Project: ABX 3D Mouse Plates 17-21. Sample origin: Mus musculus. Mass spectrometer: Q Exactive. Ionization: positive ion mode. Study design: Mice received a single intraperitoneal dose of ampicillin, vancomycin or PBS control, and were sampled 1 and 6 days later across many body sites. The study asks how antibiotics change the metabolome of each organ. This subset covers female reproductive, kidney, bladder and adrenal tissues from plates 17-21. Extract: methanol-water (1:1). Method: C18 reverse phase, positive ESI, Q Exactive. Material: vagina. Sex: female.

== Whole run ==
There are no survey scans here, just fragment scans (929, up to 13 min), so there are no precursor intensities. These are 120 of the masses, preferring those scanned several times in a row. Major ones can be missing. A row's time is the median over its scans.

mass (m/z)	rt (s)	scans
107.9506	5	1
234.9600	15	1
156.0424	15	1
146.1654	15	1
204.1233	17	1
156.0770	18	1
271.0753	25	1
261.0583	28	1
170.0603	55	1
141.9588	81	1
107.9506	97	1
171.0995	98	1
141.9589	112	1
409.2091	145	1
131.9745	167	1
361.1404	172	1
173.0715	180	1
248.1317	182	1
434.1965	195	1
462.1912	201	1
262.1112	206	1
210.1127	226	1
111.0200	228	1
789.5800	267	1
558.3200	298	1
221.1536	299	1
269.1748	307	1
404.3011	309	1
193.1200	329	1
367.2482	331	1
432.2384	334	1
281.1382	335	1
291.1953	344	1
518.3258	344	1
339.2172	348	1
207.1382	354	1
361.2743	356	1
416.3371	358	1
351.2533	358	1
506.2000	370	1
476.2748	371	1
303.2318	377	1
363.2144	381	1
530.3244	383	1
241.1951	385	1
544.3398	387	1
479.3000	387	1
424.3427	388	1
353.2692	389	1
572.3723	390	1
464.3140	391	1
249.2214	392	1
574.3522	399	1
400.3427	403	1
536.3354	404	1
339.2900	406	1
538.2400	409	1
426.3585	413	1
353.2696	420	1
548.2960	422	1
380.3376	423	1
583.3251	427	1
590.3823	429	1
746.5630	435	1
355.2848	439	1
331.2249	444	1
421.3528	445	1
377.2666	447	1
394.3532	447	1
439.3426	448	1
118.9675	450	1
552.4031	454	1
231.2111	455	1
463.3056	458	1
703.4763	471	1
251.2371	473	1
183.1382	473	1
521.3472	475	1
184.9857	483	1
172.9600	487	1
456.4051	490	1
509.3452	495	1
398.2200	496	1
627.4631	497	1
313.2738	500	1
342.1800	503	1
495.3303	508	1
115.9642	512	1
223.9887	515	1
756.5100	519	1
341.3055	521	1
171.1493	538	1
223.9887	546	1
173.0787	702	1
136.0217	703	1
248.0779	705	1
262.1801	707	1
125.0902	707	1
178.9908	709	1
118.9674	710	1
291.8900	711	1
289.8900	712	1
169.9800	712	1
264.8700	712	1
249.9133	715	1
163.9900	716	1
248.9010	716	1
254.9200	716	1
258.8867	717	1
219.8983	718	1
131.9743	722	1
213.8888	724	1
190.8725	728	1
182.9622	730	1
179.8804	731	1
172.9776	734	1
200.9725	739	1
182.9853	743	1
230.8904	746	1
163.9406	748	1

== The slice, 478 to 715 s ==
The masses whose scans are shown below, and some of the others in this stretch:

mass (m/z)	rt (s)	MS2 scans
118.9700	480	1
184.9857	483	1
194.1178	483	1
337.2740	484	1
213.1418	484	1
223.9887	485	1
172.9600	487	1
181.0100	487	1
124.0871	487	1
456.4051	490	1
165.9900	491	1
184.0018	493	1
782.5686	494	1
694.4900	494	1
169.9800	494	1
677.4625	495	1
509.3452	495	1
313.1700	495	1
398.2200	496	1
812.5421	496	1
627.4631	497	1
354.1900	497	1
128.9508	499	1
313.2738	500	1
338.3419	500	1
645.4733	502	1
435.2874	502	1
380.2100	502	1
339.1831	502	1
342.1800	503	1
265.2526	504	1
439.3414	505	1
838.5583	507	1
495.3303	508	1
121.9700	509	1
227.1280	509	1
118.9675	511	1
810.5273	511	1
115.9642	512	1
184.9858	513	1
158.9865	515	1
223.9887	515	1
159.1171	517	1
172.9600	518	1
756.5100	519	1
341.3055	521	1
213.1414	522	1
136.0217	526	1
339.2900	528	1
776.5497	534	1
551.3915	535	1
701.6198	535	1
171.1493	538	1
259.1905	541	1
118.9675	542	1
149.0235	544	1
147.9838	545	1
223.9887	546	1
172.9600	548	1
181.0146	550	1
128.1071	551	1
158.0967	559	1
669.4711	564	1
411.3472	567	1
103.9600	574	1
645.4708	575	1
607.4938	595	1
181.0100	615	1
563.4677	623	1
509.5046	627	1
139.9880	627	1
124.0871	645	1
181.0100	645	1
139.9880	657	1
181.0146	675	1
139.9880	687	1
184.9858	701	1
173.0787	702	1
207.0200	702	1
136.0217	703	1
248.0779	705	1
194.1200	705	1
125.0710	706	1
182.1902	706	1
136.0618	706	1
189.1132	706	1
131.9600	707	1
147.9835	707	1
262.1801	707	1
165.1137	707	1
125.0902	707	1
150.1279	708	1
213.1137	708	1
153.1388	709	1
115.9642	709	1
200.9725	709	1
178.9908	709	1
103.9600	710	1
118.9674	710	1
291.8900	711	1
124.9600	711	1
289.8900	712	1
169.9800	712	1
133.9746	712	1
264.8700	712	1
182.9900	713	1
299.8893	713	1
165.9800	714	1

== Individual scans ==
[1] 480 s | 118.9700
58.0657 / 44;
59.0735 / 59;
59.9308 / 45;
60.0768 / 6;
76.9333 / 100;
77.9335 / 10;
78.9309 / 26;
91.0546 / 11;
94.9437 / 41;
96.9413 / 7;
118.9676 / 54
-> Reads as inorganic or metal-containing ion.

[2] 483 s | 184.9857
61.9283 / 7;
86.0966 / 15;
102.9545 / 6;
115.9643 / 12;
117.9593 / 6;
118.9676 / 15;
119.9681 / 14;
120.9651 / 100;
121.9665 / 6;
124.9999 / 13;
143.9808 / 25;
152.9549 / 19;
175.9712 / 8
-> Reads as inorganic or metal-containing ion.

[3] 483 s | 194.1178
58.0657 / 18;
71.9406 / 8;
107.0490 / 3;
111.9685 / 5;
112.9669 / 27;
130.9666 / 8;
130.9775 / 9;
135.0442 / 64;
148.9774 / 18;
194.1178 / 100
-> Tentatively (4-carboxyphenyl)methyl-trimethylazanium, C[N+](C)(C)Cc1ccc(C(=O)O)cc1 (C11H16NO2, [M]+).
Peak formulas, by exact mass: 194.1178 C11H16NO2+ precursor; 135.0442 C8H7O2+ (loss of C3H9N); 107.0490 C7H7O+ (loss of C4H9NO); 58.0657 C3H8N+
Ranked candidates for C11H16NO2 [M]+: (4-carboxyphenyl)methyl-trimethylazanium, C[N+](C)(C)Cc1ccc(C(=O)O)cc1, p=52%; something else, p=48%

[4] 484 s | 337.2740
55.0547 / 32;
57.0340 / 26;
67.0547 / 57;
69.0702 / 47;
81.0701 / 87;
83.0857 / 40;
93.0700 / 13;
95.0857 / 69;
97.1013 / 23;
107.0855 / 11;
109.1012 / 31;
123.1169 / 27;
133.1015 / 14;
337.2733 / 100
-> A weak lead: MG 18:2, C21H38O4, [M+H-H2O]+.
Peak formulas, by exact mass: 337.2733 C21H37O3+ precursor; 133.1015 C10H13+; 123.1169 C9H15+; 109.1012 C8H13+; 107.0855 C8H11+; 97.1013 C7H13+; 95.0857 C7H11+; 93.0700 C7H9+; 83.0857 C6H11+; 81.0701 C6H9+; 69.0702 C5H9+; 67.0547 C5H7+; 57.0340 C3H5O+; 55.0547 C4H7+

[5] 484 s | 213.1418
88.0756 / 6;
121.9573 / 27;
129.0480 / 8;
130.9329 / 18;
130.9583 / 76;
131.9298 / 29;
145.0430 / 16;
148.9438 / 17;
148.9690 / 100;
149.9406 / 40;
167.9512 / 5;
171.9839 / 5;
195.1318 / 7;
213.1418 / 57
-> Reads as inorganic or metal-containing ion.

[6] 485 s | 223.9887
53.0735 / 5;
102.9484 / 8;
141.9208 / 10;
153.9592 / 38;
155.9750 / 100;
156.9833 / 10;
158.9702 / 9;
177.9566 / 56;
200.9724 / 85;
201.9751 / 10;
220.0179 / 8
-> Reads as inorganic or metal-containing ion.

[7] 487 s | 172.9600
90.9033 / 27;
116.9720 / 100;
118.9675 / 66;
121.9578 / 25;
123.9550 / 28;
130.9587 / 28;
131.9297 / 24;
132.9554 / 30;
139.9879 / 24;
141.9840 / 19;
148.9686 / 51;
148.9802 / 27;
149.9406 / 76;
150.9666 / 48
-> Reads as inorganic or metal-containing ion.

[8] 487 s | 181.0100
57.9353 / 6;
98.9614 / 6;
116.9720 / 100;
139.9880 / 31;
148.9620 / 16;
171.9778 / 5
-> Reads as inorganic or metal-containing ion.

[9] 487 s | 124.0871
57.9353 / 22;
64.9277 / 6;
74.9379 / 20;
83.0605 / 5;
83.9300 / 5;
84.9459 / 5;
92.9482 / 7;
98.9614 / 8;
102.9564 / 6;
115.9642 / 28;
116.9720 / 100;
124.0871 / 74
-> Reads as inorganic or metal-containing ion.

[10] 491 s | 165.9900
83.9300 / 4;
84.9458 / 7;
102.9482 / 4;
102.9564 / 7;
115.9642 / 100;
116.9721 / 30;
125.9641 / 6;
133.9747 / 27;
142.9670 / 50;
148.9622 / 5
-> Reads as inorganic or metal-containing ion.

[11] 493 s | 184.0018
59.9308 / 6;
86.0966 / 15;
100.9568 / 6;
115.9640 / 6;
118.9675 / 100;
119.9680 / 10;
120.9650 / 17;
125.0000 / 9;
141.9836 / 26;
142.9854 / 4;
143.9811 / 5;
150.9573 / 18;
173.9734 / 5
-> Reads as inorganic or metal-containing ion.

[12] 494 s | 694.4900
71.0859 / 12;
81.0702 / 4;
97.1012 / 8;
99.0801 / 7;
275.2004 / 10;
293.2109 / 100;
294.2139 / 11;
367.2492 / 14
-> Likely formula C39H64O9 ([M+NH4]+, ion C39H68NO9+).
Peak formulas, by exact mass: 367.2492 C21H35O5+; 293.2109 C18H29O3+; 275.2004 C18H27O2+; 99.0801 C6H11O+; 97.1012 C7H13+; 81.0702 C6H9+; 71.0859 C5H11+

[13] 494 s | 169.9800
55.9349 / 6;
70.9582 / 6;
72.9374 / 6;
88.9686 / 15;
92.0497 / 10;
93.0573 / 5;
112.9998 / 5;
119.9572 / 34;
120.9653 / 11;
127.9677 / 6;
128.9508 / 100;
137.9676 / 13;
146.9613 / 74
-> Reads as inorganic or metal-containing ion.

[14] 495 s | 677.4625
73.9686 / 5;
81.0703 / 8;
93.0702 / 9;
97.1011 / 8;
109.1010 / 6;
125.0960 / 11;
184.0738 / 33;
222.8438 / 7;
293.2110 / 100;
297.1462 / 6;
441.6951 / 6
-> Comes out with scan 12, and together they fit one molecule, C39H64O9, as [M+NH4]+ there and [M+H]+ here. From this scan alone: Ranked ion formulas (unconfirmed): C39H65O9+, score 0.82. If right, neutral C39H64O9, [M+H]+. Assuming C39H65O9+: assigned product ions: 293.2110 C18H29O3+, 125.0960 C8H13O+, 109.1010 C8H13+, 97.1011 C7H13+, 93.0702 C7H9+, 81.0703 C6H9+. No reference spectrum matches.

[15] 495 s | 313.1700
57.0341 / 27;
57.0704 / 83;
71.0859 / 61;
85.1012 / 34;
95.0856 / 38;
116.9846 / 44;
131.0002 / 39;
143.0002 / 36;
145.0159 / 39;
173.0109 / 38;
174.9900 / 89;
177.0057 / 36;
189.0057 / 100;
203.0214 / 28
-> By mass alone: 95.0856 C7H11+, 85.1012 C6H13+, 71.0859 C5H11+, 57.0704 C4H9+, 57.0341 C3H5O+. No formula scored well. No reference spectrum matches.

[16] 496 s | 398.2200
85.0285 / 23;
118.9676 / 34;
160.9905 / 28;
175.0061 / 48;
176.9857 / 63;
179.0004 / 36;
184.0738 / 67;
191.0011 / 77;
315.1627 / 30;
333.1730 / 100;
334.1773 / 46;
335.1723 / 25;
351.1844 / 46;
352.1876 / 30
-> By mass alone: 85.0285 C4H5O2+. No formula scored well. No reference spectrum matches.

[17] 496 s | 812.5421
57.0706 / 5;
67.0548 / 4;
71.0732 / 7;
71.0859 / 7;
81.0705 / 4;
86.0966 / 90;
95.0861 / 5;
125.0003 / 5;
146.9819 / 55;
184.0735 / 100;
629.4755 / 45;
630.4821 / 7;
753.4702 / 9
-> Ion formula probably C42H80NNaO10P+.
Peak formulas, by exact mass: 753.4702 C39H71NaO10P+ (loss of C3H9N); 630.4821 C33H70NNaO6P+; 146.9819 C2H5NaO4P+; 95.0861 C7H11+; 86.0966 C5H12N+; 81.0705 C6H9+; 71.0859 C5H11+; 67.0548 C5H7+; 57.0706 C4H9+

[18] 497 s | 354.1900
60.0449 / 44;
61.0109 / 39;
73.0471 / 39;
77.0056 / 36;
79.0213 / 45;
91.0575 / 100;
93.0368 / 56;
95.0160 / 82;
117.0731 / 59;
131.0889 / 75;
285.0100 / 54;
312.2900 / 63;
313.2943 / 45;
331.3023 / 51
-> Ion formula probably C18H28NO6+. This spectrum alone may not be enough to confirm it. Some main peaks are unassigned, so the spectrum may be mixed.

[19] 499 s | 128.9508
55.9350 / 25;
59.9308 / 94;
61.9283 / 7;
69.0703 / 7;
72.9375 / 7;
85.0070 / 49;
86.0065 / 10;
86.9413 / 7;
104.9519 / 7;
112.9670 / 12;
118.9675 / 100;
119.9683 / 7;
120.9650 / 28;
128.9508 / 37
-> Reads as inorganic or metal-containing ion.

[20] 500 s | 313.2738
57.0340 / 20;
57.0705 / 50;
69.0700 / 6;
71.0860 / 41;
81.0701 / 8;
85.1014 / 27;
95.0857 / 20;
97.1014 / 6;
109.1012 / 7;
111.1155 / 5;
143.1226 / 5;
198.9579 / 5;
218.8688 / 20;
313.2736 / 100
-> Probably MG 16:0, C19H38O4, as [M+H-H2O]+.
Peak formulas, by exact mass: 313.2736 C19H37O3+ precursor; 109.1012 C8H13+; 97.1014 C7H13+; 95.0857 C7H11+; 85.1014 C6H13+; 81.0701 C6H9+; 71.0860 C5H11+; 69.0700 C5H9+; 57.0705 C4H9+; 57.0340 C3H5O+

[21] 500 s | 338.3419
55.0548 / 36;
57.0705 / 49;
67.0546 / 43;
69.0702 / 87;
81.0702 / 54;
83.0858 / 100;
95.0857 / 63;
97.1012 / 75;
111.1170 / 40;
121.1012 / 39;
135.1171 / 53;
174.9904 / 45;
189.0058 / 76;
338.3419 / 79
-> Probably FA 22:1 amide, C22H43NO, as [M+H]+.
Peak formulas, by exact mass: 338.3419 C22H44NO+ precursor; 135.1171 C10H15+; 121.1012 C9H13+; 111.1170 C8H15+; 97.1012 C7H13+; 95.0857 C7H11+; 83.0858 C6H11+; 81.0702 C6H9+; 69.0702 C5H9+; 67.0546 C5H7+; 57.0705 C4H9+; 55.0548 C4H7+

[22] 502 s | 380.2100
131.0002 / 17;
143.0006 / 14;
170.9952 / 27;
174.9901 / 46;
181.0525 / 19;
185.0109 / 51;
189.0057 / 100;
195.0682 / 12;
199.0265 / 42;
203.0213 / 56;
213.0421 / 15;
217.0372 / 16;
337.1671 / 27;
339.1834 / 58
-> Reads as metal adduct ion.

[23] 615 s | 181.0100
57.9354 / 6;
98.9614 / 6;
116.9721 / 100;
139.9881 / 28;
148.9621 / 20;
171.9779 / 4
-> Reads as inorganic or metal-containing ion.

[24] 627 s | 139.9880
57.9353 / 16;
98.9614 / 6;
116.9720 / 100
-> Reads as inorganic or metal-containing ion.

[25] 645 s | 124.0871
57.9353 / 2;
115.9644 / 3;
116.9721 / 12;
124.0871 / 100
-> Likely formula C6H9N3 ([M+H]+, ion C6H10N3+).

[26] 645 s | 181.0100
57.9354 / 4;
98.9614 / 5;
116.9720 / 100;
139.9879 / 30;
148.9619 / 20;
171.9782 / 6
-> Reads as inorganic or metal-containing ion.

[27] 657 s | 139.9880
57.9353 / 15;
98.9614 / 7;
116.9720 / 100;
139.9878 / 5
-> Reads as inorganic or metal-containing ion.

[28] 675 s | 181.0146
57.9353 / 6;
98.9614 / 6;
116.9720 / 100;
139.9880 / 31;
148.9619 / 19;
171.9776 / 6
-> Reads as inorganic or metal-containing ion.

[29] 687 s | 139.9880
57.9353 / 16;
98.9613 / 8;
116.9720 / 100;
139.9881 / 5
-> Reads as inorganic or metal-containing ion.

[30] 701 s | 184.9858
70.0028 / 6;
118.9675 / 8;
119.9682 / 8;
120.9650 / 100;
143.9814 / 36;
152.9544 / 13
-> Reads as inorganic or metal-containing ion.

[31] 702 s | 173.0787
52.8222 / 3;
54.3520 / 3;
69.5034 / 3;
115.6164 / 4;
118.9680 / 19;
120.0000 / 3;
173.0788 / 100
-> Reads as inorganic or metal-containing ion. A better scan would help confirm this.

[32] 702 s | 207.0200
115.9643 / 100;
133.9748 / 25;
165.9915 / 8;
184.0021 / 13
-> Reads as inorganic or metal-containing ion. A better scan would help confirm this.

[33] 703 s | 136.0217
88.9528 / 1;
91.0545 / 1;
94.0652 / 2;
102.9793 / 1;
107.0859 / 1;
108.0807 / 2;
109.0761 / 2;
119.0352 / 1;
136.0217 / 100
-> Ion formula probably C7H6NS+. A better scan would help confirm this.

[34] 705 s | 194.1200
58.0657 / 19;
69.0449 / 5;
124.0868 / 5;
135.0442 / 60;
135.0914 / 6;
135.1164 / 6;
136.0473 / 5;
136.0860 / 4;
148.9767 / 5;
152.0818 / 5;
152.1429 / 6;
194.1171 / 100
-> Ion formula probably C11H16NO2+.
Peak formulas, by exact mass: 194.1171 C11H16NO2+ precursor; 135.1164 C10H15+ (loss of CHNO2); 135.0442 C8H7O2+ (loss of C3H9N); 58.0657 C3H8N+

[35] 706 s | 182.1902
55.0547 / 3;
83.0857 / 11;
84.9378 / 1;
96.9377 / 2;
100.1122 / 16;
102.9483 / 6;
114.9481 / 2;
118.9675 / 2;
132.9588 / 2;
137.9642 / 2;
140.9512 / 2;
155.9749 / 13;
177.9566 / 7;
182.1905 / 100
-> The ion is C12H24N+.

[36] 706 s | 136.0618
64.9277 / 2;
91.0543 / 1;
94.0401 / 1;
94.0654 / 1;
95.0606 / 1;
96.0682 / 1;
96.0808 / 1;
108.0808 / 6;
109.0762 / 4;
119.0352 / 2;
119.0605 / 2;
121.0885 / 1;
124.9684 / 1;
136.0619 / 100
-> The ion is C5H6N5+.

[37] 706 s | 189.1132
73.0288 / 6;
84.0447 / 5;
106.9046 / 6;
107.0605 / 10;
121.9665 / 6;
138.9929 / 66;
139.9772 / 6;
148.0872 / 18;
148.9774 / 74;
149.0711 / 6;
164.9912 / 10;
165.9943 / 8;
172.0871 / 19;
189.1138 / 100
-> The ion is C10H13N4+. A better scan would help confirm this.

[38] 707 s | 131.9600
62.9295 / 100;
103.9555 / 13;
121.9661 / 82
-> Reads as inorganic or metal-containing ion.

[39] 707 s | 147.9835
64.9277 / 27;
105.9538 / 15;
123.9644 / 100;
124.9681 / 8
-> Reads as inorganic or metal-containing ion.

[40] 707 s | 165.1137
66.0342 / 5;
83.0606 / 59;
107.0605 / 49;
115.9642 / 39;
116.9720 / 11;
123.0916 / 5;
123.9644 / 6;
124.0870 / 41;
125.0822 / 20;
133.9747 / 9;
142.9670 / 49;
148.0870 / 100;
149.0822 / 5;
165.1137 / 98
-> Ion formula probably C8H13N4+.
Peak formulas, by exact mass: 165.1137 C8H13N4+ precursor; 149.0822 C7H9N4+ (loss of CH4); 148.0870 C8H10N3+ (loss of NH3); 125.0822 C5H9N4+ (loss of C3H4); 124.0870 C6H10N3+ (loss of C2H3N); 123.0916 C7H11N2+ (loss of CH2N2); 107.0605 C6H7N2+ (loss of C2H6N2); 83.0606 C4H7N2+ (loss of C4H6N2); 66.0342 C4H4N+ (loss of C4H9N3)

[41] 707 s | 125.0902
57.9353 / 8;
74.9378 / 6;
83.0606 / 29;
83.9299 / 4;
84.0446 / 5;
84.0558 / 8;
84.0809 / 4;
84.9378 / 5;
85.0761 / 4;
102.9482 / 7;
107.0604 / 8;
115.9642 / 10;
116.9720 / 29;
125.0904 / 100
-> Ion formula probably C6H10N3+. What was isolated is the M+1 isotope of that ion.

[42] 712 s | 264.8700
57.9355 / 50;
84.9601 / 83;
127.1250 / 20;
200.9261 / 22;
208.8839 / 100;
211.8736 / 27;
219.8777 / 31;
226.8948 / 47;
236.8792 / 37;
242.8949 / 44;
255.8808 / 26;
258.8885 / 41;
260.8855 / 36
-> Reads as inorganic or metal-containing ion.

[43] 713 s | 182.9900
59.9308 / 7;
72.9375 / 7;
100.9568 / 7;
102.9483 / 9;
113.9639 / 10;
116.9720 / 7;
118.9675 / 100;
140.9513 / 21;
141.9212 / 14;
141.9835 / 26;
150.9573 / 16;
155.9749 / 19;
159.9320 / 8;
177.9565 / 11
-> Reads as inorganic or metal-containing ion.

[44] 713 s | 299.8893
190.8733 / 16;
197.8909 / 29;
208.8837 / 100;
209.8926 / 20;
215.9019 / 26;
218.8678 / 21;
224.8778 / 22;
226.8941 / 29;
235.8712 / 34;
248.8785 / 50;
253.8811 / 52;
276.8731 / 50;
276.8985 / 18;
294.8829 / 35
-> Reads as inorganic or metal-containing ion.

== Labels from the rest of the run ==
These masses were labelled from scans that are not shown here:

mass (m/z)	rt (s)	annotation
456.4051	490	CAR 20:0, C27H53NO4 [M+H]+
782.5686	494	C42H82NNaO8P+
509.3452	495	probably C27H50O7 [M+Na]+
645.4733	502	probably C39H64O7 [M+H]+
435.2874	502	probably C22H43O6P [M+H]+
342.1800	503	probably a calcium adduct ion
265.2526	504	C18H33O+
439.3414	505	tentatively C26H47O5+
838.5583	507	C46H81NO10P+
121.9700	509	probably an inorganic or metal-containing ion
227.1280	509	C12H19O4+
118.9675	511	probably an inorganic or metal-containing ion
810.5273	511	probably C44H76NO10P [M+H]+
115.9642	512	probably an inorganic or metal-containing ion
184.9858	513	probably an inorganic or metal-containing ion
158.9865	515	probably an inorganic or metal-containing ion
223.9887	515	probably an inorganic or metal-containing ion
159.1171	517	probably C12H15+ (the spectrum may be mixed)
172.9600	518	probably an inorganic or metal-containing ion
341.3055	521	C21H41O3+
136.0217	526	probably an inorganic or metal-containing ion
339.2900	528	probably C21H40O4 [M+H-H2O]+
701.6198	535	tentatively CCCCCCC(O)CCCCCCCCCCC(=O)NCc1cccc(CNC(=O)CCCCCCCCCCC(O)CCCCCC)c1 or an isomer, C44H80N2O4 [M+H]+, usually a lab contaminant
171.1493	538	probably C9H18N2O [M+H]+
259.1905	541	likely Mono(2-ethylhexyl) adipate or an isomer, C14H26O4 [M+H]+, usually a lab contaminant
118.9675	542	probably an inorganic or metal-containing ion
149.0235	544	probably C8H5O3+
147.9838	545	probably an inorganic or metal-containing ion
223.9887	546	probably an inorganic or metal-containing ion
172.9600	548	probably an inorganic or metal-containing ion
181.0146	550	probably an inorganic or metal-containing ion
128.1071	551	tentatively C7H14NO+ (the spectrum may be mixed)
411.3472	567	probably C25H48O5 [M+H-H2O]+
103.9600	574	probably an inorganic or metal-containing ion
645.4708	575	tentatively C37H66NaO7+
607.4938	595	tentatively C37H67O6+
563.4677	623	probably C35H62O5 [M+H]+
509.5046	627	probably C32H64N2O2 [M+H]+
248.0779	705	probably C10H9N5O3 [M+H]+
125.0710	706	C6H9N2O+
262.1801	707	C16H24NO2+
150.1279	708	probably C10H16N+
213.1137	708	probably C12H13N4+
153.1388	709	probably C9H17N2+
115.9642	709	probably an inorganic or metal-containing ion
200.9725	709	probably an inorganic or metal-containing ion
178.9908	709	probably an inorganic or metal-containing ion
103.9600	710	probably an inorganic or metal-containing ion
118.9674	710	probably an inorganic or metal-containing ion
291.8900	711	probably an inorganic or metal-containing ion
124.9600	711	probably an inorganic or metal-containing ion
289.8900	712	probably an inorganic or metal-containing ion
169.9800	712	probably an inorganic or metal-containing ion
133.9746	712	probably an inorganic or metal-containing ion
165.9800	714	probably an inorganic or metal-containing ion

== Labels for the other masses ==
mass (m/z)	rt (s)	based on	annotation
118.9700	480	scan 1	probably an inorganic or metal-containing ion
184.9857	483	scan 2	probably an inorganic or metal-containing ion
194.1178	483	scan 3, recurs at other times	tentatively (4-carboxyphenyl)methyl-trimethylazanium, C11H16NO2 [M]+, usually a lab contaminant (perhaps background, or a peak's tail)
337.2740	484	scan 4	tentatively MG 18:2, C21H38O4 [M+H-H2O]+
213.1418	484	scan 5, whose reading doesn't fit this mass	unknown
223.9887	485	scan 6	probably an inorganic or metal-containing ion
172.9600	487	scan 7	probably an inorganic or metal-containing ion
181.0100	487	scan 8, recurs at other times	probably an inorganic or metal-containing ion (perhaps background, or a peak's tail)
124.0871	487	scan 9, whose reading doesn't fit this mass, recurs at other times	unknown (perhaps background, or a peak's tail)
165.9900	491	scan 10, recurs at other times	probably an inorganic or metal-containing ion (perhaps background, or a peak's tail)
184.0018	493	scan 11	probably an inorganic or metal-containing ion
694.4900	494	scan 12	probably C39H64O9 [M+NH4]+
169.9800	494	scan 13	probably an inorganic or metal-containing ion
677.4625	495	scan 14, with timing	probably [M+H]+ of the molecule that gives 694.4900 (C39H64O9)
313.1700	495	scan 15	unknown
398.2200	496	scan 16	unknown
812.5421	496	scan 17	tentatively C42H80NNaO10P+
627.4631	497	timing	probably [M+H-H2O]+ of the molecule that gives 645.4733 (C39H64O7)
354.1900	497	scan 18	tentatively C18H28NO6+ (the spectrum may be mixed)
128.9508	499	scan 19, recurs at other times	probably an inorganic or metal-containing ion (perhaps background, or a peak's tail)
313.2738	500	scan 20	likely MG 16:0, C19H38O4 [M+H-H2O]+
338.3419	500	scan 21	likely FA 22:1 amide, C22H43NO [M+H]+, usually a lab contaminant
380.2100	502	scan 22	probably a metal adduct ion
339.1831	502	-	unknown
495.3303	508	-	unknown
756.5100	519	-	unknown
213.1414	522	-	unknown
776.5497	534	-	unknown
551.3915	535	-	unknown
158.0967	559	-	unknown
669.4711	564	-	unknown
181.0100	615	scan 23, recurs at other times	probably an inorganic or metal-containing ion (perhaps background, or a peak's tail)
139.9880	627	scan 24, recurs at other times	probably an inorganic or metal-containing ion (perhaps background, or a peak's tail)
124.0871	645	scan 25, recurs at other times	probably C6H9N3 [M+H]+ (perhaps background, or a peak's tail)
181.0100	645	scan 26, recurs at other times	probably an inorganic or metal-containing ion (perhaps background, or a peak's tail)
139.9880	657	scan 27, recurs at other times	probably an inorganic or metal-containing ion (perhaps background, or a peak's tail)
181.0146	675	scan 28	probably an inorganic or metal-containing ion
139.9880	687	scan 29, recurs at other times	probably an inorganic or metal-containing ion (perhaps background, or a peak's tail)
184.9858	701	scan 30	probably an inorganic or metal-containing ion
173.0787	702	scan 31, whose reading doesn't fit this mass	unknown
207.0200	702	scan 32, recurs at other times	probably an inorganic or metal-containing ion (perhaps background, or a peak's tail)
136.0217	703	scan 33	tentatively C7H6NS+
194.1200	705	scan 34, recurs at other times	tentatively C11H16NO2+ (perhaps background, or a peak's tail)
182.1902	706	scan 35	probably C12H24N+
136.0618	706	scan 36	probably C5H6N5+
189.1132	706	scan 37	probably C10H13N4+
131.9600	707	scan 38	probably an inorganic or metal-containing ion
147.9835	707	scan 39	probably an inorganic or metal-containing ion
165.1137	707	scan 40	tentatively C8H13N4+
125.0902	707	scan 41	perhaps an isotope peak of C6H10N3+
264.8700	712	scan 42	probably an inorganic or metal-containing ion
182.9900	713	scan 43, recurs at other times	probably an inorganic or metal-containing ion (perhaps background, or a peak's tail)
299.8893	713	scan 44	probably an inorganic or metal-containing ion

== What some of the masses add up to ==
- At 494 s, 2 masses probably come from one molecule, C39H64O9: 694.4900 [M+NH4]+ and 677.4625 [M+H]+.
- At 502 s, 2 masses probably come from one molecule, C39H64O7: 645.4733 [M+H]+ and 627.4631 [M+H-H2O]+.